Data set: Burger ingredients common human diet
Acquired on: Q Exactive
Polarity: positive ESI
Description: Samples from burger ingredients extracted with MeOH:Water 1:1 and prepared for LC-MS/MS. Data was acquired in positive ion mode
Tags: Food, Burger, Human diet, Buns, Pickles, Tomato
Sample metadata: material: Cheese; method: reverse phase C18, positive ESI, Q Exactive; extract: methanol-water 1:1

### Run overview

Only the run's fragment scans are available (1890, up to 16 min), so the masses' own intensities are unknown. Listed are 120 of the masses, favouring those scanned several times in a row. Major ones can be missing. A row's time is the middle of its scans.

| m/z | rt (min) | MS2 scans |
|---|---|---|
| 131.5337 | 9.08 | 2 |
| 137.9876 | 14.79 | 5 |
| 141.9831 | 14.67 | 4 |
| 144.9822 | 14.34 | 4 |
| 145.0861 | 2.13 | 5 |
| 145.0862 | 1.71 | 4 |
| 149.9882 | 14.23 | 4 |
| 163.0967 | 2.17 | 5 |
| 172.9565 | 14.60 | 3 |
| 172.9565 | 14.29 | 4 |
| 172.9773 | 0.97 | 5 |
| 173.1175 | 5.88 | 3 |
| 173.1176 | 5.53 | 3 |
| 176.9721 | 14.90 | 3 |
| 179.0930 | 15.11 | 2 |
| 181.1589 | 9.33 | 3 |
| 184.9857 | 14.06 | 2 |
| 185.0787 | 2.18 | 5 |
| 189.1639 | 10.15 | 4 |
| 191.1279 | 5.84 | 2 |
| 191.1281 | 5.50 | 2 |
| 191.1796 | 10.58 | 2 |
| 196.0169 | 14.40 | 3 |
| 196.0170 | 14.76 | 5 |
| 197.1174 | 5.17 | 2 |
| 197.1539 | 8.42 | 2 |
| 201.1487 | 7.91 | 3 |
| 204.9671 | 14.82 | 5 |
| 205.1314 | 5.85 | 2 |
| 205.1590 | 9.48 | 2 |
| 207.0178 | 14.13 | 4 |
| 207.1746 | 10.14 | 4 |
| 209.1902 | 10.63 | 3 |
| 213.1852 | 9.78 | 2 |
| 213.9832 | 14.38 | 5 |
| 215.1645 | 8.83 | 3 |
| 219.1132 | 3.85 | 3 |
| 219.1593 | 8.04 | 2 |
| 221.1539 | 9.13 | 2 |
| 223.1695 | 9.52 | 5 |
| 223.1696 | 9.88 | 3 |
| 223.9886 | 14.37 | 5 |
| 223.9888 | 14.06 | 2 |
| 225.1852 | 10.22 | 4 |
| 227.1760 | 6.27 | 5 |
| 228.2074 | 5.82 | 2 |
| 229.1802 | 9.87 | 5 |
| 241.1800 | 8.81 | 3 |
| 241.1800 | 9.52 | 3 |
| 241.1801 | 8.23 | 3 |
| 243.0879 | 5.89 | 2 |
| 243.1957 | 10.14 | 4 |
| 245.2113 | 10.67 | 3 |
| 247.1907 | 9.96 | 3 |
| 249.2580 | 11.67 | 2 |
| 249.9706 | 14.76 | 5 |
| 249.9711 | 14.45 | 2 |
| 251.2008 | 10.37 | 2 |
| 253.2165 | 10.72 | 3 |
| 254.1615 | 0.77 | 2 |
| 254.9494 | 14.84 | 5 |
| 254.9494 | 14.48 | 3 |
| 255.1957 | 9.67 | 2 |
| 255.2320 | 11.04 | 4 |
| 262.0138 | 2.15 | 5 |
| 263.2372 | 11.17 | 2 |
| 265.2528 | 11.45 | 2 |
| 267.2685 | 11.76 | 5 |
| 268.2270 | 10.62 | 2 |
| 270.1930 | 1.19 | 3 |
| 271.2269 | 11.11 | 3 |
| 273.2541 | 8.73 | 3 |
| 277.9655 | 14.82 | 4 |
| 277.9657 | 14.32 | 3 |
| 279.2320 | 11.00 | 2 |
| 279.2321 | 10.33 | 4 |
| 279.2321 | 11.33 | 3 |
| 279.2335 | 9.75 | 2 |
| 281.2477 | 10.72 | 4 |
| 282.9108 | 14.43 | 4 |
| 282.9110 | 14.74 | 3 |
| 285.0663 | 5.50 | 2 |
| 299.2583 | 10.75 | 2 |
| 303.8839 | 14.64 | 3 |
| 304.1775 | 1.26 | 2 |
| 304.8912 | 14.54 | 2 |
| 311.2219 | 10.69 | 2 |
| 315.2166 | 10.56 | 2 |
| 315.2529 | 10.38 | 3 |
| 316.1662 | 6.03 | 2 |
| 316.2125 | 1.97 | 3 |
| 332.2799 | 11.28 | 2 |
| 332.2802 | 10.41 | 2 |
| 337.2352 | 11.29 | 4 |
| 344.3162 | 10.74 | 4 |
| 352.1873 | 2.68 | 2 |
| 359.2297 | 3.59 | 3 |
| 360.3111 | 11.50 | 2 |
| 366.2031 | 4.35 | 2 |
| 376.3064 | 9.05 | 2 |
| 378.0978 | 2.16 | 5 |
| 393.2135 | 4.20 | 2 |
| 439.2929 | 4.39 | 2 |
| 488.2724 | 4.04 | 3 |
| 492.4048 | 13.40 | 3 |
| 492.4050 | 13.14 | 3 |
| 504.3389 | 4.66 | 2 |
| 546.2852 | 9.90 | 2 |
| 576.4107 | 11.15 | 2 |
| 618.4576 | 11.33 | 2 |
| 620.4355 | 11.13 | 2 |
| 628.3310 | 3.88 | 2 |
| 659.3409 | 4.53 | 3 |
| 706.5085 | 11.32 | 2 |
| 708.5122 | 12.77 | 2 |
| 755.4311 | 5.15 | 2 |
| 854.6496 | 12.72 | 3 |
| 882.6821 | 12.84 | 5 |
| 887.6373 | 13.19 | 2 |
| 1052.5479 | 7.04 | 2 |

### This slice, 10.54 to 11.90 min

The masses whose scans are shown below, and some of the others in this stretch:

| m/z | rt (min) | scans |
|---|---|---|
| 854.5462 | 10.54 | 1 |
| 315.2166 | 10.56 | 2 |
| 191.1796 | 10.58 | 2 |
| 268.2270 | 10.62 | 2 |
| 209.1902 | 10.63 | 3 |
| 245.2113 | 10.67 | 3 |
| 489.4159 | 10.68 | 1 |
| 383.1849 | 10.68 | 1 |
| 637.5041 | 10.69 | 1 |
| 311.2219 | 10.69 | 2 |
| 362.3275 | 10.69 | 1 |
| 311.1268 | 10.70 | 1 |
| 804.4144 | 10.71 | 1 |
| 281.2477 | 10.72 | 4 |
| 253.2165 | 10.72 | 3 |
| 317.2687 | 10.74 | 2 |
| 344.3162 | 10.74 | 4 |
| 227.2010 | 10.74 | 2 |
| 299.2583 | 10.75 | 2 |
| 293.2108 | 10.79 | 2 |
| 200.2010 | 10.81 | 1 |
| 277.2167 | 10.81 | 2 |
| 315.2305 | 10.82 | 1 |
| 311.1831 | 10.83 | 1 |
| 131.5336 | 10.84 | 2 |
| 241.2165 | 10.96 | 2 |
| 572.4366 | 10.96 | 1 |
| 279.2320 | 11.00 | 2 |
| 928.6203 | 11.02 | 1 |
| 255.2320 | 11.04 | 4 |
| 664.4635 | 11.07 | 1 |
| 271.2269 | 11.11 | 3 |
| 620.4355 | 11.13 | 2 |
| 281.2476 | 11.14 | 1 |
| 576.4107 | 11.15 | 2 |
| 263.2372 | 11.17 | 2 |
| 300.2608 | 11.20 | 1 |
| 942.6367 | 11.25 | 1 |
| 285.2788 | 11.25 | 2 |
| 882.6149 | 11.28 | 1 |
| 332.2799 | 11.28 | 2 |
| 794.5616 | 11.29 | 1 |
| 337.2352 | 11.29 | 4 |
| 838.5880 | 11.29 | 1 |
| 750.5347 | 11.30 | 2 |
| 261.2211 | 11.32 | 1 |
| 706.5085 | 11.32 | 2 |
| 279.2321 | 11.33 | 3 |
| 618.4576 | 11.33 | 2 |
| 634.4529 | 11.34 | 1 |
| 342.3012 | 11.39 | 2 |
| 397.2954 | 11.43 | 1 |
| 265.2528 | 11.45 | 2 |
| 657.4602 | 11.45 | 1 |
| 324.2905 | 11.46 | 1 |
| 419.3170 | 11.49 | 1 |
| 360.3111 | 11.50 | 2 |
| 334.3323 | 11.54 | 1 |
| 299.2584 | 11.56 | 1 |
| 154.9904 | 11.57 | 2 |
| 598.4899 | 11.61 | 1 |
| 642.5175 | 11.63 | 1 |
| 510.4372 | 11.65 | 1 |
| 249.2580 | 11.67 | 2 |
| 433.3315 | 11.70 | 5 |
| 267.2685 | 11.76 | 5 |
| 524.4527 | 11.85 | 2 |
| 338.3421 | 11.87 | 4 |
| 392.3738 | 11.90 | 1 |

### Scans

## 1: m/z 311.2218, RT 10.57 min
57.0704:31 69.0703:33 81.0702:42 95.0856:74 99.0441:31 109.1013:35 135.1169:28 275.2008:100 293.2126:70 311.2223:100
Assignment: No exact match. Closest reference: 8-hydroxy-8-(3-octyloxiran-2-yl)octanoic acid, CCCCCCCCC1OC1C(O)CCCCCCC(=O)O ([M+H-H2O]+ 297.2424), shifted by +13.9793 (+O -H2). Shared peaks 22, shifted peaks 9. That gives C18H31O4+. The formula is firmer than the structure.
Annotated peaks: 57.0704 C4H9+; 69.0703 C5H9+; 81.0702 C6H9+; 95.0856 C7H11+; 99.0441 C5H7O2+; 109.1013 C8H13+; 135.1169 C10H15+ loss of C8H16O4; 275.2008 C18H27O2+ loss of 2 H2O; 293.2126 C18H29O3+ loss of H2O; 311.2223 precursor

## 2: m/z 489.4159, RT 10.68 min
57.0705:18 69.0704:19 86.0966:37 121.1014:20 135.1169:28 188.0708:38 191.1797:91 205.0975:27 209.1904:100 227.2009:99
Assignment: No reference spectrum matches. Tentative formulas, best first: C29H53N4O2+ 0.09. Small ions: 135.1169 C10H15+, 121.1014 C9H13+, 86.0966 C5H12N+, 69.0704 C5H9+, 57.0705 C4H9+.

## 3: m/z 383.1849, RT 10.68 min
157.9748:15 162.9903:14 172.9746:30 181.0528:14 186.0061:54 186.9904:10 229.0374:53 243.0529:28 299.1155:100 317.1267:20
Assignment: Reads as metal adduct ion. Confidence 0.50.

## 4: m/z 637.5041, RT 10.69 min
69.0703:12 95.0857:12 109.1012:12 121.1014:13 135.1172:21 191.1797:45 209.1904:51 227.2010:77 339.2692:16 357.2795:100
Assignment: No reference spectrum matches. No formula scored well. Small ions: 135.1172 C10H15+, 121.1014 C9H13+, 109.1012 C8H13+, 95.0857 C7H11+, 69.0703 C5H9+.

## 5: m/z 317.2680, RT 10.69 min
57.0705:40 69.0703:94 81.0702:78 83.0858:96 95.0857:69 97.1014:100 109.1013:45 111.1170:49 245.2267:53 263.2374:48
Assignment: Likely 9,10-Dihydroxystearic acid, CCCCCCCCC(O)C(O)CCCCCCCC(=O)O or a close isomer (C18H36O4, [M+H]+). Confidence 0.84. Likely class: Fatty Acyls.
Annotated peaks: 57.0705 C4H9+; 69.0703 C5H9+; 81.0702 C6H9+; 83.0858 C6H11+; 95.0857 C7H11+; 97.1014 C7H13+; 109.1013 C8H13+; 111.1170 C8H15+; 245.2267 C18H29+; 263.2374 C18H31O+ loss of 3 H2O

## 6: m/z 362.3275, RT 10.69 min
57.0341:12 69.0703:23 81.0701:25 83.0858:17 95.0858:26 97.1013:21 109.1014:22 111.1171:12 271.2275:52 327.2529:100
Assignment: Tentative composition C20H44NO4+. Another ion of the same compound would help confirm this. Confidence 0.79.
Annotated peaks: 57.0341 C3H5O+; 69.0703 C5H9+; 81.0701 C6H9+; 83.0858 C6H11+; 95.0858 C7H11+; 97.1013 C7H13+; 109.1014 C8H13+; 111.1171 C8H15+

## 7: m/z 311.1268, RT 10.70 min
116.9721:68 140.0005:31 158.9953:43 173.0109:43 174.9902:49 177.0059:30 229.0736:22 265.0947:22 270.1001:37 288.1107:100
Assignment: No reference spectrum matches. No formula scored well.

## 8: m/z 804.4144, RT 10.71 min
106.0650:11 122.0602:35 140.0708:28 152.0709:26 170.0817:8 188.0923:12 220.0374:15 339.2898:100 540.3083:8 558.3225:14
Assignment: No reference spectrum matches. No formula scored well. Small ions: 170.0817 C8H12NO3+, 152.0709 C8H10NO2+, 140.0708 C7H10NO2+, 122.0602 C7H8NO+, 106.0650 C7H8N+.

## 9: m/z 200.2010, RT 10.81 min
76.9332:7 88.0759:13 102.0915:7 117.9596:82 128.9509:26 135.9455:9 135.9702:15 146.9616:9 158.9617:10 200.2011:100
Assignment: Tentative composition C12H26NO+. Much of the strong signal is not assigned to this ion.

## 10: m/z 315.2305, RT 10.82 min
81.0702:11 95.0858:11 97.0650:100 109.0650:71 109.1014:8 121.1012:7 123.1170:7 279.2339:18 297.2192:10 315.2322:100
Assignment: Tentatively progesterone, CC(=O)C1CCC2C3CCC4=CC(=O)CCC4(C)C3CCC12C (C21H30O2, [M+H]+). Confidence 0.53. Likely class: Steroids and steroid derivatives.
Annotated peaks: 81.0702 C6H9+; 95.0858 C7H11+; 97.0650 C6H9O+; 109.0650 C7H9O+; 109.1014 C8H13+; 121.1012 C9H13+ loss of C12H18O2; 123.1170 C9H15+ loss of C12H16O2; 315.2322 precursor
Possible structures for C21H30O2 [M+H]+ (probability): progesterone, CC(=O)C1CCC2C3CCC4=CC(=O)CCC4(C)C3CCC12C, p=53%; CC(=O)C1CCC2C1CCC1(C)C2CCC2=CC(=O)CCC21C, p=16%; CC(=O)C1CCC2C3CCC4=CC(=O)CCC4C3(C)CCC12C, p=6%; CC(=O)C1CCC2C3CCC4=CCC(=O)CC4(C)C3CCC12C, p=4%; not listed, p=21%

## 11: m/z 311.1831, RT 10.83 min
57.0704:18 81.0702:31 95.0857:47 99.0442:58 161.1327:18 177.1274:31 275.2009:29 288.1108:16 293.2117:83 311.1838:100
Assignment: Ion formula C15H28NaO5+; adduct and structure open. Another ion of the same compound would help confirm this. Confidence 0.96.
Annotated peaks: 57.0704 C4H9+; 81.0702 C6H9+; 95.0857 C7H11+; 99.0442 C5H7O2+; 161.1327 C12H17+; 177.1274 C12H17O+; 311.1838 precursor

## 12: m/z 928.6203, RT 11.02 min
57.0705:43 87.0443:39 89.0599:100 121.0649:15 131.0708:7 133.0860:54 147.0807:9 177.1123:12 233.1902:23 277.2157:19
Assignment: Tentatively CC(C)(C)CC(C)(C)c1ccc(OCCOCCOCCOCCOCCOCCOCCOCCOCCOCCOCCOCCOCCOCCOCCOCCO)cc1 or a related isomer (C46H86O17, [M+NH4]+). Confidence 0.51.
Annotated peaks: 57.0705 C4H9+; 87.0443 C4H7O2+; 89.0599 C4H9O2+; 121.0649 C8H9O+; 131.0708 C6H11O3+; 133.0860 C6H13O3+; 147.0807 C10H11O+; 177.1123 C8H17O4+; 233.1902 C16H25O+; 277.2157 C18H29O2+
Possible structures for C46H86O17 [M+NH4]+ (probability): CC(C)(C)CC(C)(C)c1ccc(OCCOCCOCCOCCOCCOCCOCCOCCOCCOCCOCCOCCOCCOCCOCCOCCO)cc1, p=35%; CCCCCCCCc1ccc(OCCOCCOCCOCCOCCOCCOCCOCCOCCOCCOCCOCCOCCOCCOCCOCCO)cc1, p=25%; not listed, p=40%

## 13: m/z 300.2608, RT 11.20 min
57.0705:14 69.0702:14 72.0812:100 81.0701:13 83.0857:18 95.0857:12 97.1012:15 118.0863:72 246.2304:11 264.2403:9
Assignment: Tentative composition C18H35O3+. The selected precursor is its M+1 isotope peak.

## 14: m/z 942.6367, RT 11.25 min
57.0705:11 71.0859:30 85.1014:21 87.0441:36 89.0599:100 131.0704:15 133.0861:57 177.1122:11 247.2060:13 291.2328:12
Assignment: Tentatively CCCCCCCCCc1ccc(OCCOCCOCCOCCOCCOCCOCCOCCOCCOCCOCCOCCOCCOCCOCCOCCO)cc1 or a related isomer (C47H88O17, [M+NH4]+). Confidence 0.52.
Annotated peaks: 57.0705 C4H9+; 71.0859 C5H11+; 85.1014 C6H13+; 87.0441 C4H7O2+; 89.0599 C4H9O2+; 131.0704 C6H11O3+; 133.0861 C6H13O3+; 177.1122 C8H17O4+; 247.2060 C17H27O+; 291.2328 C19H31O2+
Possible structures for C47H88O17 [M+NH4]+ (probability): CCCCCCCCCc1ccc(OCCOCCOCCOCCOCCOCCOCCOCCOCCOCCOCCOCCOCCOCCOCCOCCO)cc1, p=37%; CCCCCCC(C)(C)c1ccc(OCCOCCOCCOCCOCCOCCOCCOCCOCCOCCOCCOCCOCCOCCOCCOCCO)cc1, p=7%; CCCCCC(C)(CC)c1ccc(OCCOCCOCCOCCOCCOCCOCCOCCOCCOCCOCCOCCOCCOCCOCCOCCO)cc1, p=6%; CCCC(C)(CC(C)C)c1ccc(OCCOCCOCCOCCOCCOCCOCCOCCOCCOCCOCCOCCOCCOCCOCCOCCO)cc1, p=6%; not listed, p=44%

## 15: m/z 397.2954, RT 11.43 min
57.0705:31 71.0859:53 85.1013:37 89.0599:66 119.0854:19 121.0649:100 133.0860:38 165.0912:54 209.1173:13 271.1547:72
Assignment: Ion C23H41O5+, likely [M+H]+ of C23H40O5; structure open. Confidence 0.97.
Annotated peaks: 57.0705 C4H9+; 71.0859 C5H11+; 85.1013 C6H13+; 119.0854 C9H11+; 121.0649 C8H9O+; 165.0912 C10H13O2+; 209.1173 C12H17O3+ loss of C11H24O2; 271.1547 C14H23O5+ loss of C9H18
Possible structures for C23H40O5 [M+H]+ (probability): CCCCCCC(C)(C)c1ccc(OCCOCCOCCOCCO)cc1, p=25%; nonoxynol 4, CCCCCCCCCc1ccc(OCCOCCOCCOCCO)cc1, p=19%; not listed, p=56%

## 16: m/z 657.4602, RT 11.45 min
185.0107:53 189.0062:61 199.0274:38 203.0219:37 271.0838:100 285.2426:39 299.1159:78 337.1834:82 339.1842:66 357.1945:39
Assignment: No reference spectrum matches. Tentative formulas, best first: C35H66N2O7P+ 0.57. If right, neutral C35H65N2O7P, [M+H]+. Under C35H66N2O7P+: assigned ions: 357.1945 C17H30N2O4P+, 339.1842 C17H28N2O3P+, 299.1159 C13H20N2O4P+, 285.2426 C17H33O3+, 271.0838 C11H16N2O4P+, 203.0219 C6H8N2O4P+, 199.0274 C7H8N2O3P+, 189.0062 C5H6N2O4P+, 185.0107 C6H6N2O3P+.

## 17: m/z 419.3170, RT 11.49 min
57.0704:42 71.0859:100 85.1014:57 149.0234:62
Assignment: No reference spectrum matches. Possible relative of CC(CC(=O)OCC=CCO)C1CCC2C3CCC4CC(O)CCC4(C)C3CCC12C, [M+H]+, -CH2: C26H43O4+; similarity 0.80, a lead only. Tentative formulas, best first: C26H43O4+ 0.60. Under C26H43O4+: assigned ions: 149.0234 C8H5O3+, 85.1014 C6H13+, 71.0859 C5H11+, 57.0704 C4H9+.

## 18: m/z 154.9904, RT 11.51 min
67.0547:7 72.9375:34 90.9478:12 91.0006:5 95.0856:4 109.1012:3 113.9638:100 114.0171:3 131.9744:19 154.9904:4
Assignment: Reads as inorganic or metal-containing ion. Confidence 0.80.

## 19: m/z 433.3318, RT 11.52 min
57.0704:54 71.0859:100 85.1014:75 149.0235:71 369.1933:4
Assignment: Ion C27H45O4+, likely [M+H]+ of C27H44O4; structure open. Confidence 0.92. Likely class: Benzene and substituted derivatives.
Annotated peaks: 57.0704 C4H9+; 71.0859 C5H11+; 85.1014 C6H13+; 149.0235 C8H5O3+
Possible structures for C27H44O4 [M+H]+ (probability): CC(C)CCCCCCCOC(=O)c1ccccc1C(=O)OCCCCCCC(C)C, p=14%; 2-O-decyl 1-O-nonyl benzene-1,2-dicarboxylate, CCCCCCCCCCOC(=O)c1ccccc1C(=O)OCCCCCCCCC, p=9%; not listed, p=77%

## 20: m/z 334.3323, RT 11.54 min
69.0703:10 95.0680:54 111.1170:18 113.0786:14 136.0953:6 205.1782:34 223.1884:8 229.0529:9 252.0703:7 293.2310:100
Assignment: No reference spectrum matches. No formula scored well. Small ions: 111.1170 C8H15+, 69.0703 C5H9+.

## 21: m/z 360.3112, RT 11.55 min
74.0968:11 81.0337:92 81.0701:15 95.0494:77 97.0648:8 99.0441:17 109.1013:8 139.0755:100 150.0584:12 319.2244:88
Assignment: Tentative composition C20H42NO4+. Another ion of the same compound would help confirm this. Confidence 0.60.
Annotated peaks: 74.0968 C4H12N+; 81.0337 C5H5O+; 81.0701 C6H9+; 95.0494 C6H7O+; 97.0648 C6H9O+; 99.0441 C5H7O2+; 109.1013 C8H13+; 139.0755 C8H11O2+

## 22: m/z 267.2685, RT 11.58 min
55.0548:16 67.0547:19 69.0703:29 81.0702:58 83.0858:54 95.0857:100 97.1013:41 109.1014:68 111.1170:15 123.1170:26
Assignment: A weak lead: FOH 18:2, C18H34O, [M+H]+. Confidence 0.53.
Annotated peaks: 55.0548 C4H7+; 67.0547 C5H7+; 69.0703 C5H9+ loss of C13H26O; 81.0702 C6H9+ loss of C12H26O; 83.0858 C6H11+ loss of C12H24O; 95.0857 C7H11+ loss of C11H24O; 97.1013 C7H13+ loss of C11H22O; 109.1014 C8H13+ loss of C10H22O; 111.1170 C8H15+ loss of C10H20O; 123.1170 C9H15+ loss of C9H20O

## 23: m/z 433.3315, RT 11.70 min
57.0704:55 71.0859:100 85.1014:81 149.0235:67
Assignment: Ion C27H45O4+, likely [M+H]+ of C27H44O4; structure open. Confidence 0.92. Likely class: Benzene and substituted derivatives.
Annotated peaks: 57.0704 C4H9+; 71.0859 C5H11+; 85.1014 C6H13+; 149.0235 C8H5O3+
Possible structures for C27H44O4 [M+H]+ (probability): CC(C)CCCCCCCOC(=O)c1ccccc1C(=O)OCCCCCCC(C)C, p=14%; 2-O-decyl 1-O-nonyl benzene-1,2-dicarboxylate, CCCCCCCCCCOC(=O)c1ccccc1C(=O)OCCCCCCCCC, p=9%; not listed, p=77%

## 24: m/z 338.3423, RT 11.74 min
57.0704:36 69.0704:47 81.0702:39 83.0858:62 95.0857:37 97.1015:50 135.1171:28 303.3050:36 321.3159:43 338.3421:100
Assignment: Ion C22H44NO+, likely [M+H]+ of C22H43NO; structure open. Confidence 0.94. Likely class: Fatty Acyls.
Annotated peaks: 57.0704 C4H9+; 69.0704 C5H9+; 81.0702 C6H9+; 83.0858 C6H11+; 95.0857 C7H11+; 97.1015 C7H13+; 135.1171 C10H15+; 303.3050 C22H39+ loss of H2O + NH3; 321.3159 C22H41O+ loss of NH3; 338.3421 precursor

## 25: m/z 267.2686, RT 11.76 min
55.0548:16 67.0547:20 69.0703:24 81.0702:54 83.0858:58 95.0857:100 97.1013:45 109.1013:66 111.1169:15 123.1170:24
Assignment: A weak lead: FOH 18:2, C18H34O, [M+H]+. Confidence 0.53.
Annotated peaks: 55.0548 C4H7+; 67.0547 C5H7+; 69.0703 C5H9+ loss of C13H26O; 81.0702 C6H9+ loss of C12H26O; 83.0858 C6H11+ loss of C12H24O; 95.0857 C7H11+ loss of C11H24O; 97.1013 C7H13+ loss of C11H22O; 109.1013 C8H13+ loss of C10H22O; 111.1169 C8H15+ loss of C10H20O; 123.1170 C9H15+ loss of C9H20O

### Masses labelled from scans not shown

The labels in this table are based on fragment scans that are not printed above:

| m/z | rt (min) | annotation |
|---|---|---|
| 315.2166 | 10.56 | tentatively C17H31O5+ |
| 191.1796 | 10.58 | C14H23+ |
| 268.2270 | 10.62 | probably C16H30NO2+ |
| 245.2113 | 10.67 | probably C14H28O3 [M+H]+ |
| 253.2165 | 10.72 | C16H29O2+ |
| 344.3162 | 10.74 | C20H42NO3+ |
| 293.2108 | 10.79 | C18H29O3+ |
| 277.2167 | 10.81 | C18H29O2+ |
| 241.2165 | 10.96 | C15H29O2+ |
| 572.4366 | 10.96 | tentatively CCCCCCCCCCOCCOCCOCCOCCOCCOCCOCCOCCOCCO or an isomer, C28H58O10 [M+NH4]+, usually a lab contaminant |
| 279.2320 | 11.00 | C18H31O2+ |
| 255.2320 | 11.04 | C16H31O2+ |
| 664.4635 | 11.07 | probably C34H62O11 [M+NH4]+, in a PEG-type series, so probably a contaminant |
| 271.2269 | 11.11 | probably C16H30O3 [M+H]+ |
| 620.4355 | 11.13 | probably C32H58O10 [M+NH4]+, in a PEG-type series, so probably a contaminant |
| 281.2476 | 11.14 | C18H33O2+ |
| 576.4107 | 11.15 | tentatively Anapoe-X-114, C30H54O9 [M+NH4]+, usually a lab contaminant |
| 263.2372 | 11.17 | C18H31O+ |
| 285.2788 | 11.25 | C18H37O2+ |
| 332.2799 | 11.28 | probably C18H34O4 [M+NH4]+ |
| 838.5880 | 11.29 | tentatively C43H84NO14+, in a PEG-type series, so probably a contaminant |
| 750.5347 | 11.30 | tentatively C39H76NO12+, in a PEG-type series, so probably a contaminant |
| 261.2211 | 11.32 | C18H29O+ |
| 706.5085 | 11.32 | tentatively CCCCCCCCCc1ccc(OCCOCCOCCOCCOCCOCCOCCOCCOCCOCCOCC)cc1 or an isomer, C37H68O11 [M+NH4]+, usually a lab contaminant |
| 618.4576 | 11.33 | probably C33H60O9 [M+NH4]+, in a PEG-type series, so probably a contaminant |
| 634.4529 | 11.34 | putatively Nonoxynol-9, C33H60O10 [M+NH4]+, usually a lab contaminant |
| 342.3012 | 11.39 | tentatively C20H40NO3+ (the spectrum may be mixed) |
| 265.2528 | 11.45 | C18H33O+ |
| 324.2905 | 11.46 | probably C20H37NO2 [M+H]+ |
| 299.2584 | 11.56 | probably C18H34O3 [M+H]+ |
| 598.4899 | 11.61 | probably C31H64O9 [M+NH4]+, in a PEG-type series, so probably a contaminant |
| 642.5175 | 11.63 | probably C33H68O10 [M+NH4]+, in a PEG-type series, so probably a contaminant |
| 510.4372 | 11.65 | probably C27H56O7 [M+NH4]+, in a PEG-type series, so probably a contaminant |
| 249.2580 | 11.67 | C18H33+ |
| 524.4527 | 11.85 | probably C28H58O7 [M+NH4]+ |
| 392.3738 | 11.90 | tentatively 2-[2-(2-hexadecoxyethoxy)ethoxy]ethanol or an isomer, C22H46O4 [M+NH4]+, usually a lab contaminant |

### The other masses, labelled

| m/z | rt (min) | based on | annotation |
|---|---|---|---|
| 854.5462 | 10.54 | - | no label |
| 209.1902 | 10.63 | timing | probably [M+H-2H2O]+ of the molecule that gives 245.2113 (C14H28O3) |
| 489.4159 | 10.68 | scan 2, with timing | probably [2M+H]+ of the molecule that gives 245.2113 (C14H28O3) |
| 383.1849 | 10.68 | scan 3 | probably a metal adduct ion |
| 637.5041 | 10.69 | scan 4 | no label |
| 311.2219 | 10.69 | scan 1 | C18H31O4+ |
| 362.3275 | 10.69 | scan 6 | tentatively C20H44NO4+ |
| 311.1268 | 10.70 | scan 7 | no label |
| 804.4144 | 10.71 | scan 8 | no label |
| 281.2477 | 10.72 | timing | probably [M+H-2H2O]+ of the molecule that gives 317.2687 (likely 9,10-Dihydroxystearic acid or an isomer) |
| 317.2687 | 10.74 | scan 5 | likely 9,10-Dihydroxystearic acid or an isomer, C18H36O4 [M+H]+ |
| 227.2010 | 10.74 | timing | probably [M+H-H2O]+ of the molecule that gives 245.2113 (C14H28O3) |
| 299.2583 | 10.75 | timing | probably [M+H-H2O]+ of the molecule that gives 317.2687 (likely 9,10-Dihydroxystearic acid or an isomer) |
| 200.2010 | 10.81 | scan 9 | tentatively C12H26NO+ (the spectrum may be mixed) |
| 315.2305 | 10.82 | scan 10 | tentatively progesterone, C21H30O2 [M+H]+ |
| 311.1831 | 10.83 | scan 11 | probably C15H28NaO5+ |
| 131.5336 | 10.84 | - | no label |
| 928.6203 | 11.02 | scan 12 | tentatively CC(C)(C)CC(C)(C)c1ccc(OCCOCCOCCOCCOCCOCCOCCOCCOCCOCCOCCOCCOCCOCCOCCOCCO)cc1 or an isomer, C46H86O17 [M+NH4]+, usually a lab contaminant |
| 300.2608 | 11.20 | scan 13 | perhaps an isotope peak of C18H35O3+ |
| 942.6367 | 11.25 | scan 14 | tentatively CCCCCCCCCc1ccc(OCCOCCOCCOCCOCCOCCOCCOCCOCCOCCOCCOCCOCCOCCOCCOCCO)cc1 or an isomer, C47H88O17 [M+NH4]+, usually a lab contaminant |
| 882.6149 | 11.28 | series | likely a PEG-type polymer or detergent, one of a series with steps of C2H4O |
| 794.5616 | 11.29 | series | likely a PEG-type polymer or detergent, one of a series with steps of C2H4O |
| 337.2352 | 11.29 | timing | probably [M+Na]+ of the molecule that gives 332.2799 (C18H34O4) |
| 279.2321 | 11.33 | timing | probably [M+H-2H2O]+ of the molecule that gives 332.2799 (C18H34O4) |
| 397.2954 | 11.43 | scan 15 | probably C23H40O5 [M+H]+ |
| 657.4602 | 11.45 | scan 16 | no label |
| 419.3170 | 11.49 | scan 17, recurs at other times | no label (perhaps background, or a peak's tail) |
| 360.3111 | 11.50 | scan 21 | tentatively C20H42NO4+ |
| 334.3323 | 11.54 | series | likely a PEG-type polymer or detergent, one of a series with steps of C2H4O |
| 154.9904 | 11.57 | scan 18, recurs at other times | probably an inorganic or metal-containing ion (perhaps background, or a peak's tail) |
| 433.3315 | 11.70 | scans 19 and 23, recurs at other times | probably C27H44O4 [M+H]+ (perhaps background, or a peak's tail) |
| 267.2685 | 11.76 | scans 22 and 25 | tentatively FOH 18:2, C18H34O [M+H]+ |
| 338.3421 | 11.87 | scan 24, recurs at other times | probably C22H43NO [M+H]+ (perhaps background, or a peak's tail) |

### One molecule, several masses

- At 10.67 min, 4 masses probably come from one molecule, C14H28O3: 245.2113 [M+H]+, 227.2010 [M+H-H2O]+, 209.1902 [M+H-2H2O]+ and 489.4159 [2M+H]+.
- At 10.74 min, 3 masses probably come from one molecule, likely 9,10-Dihydroxystearic acid or an isomer (C18H36O4): 317.2687 [M+H]+, 299.2583 [M+H-H2O]+ and 281.2477 [M+H-2H2O]+.
- At 11.28 min, 3 masses probably come from one molecule, C18H34O4: 332.2799 [M+NH4]+, 337.2352 [M+Na]+ and 279.2321 [M+H-2H2O]+.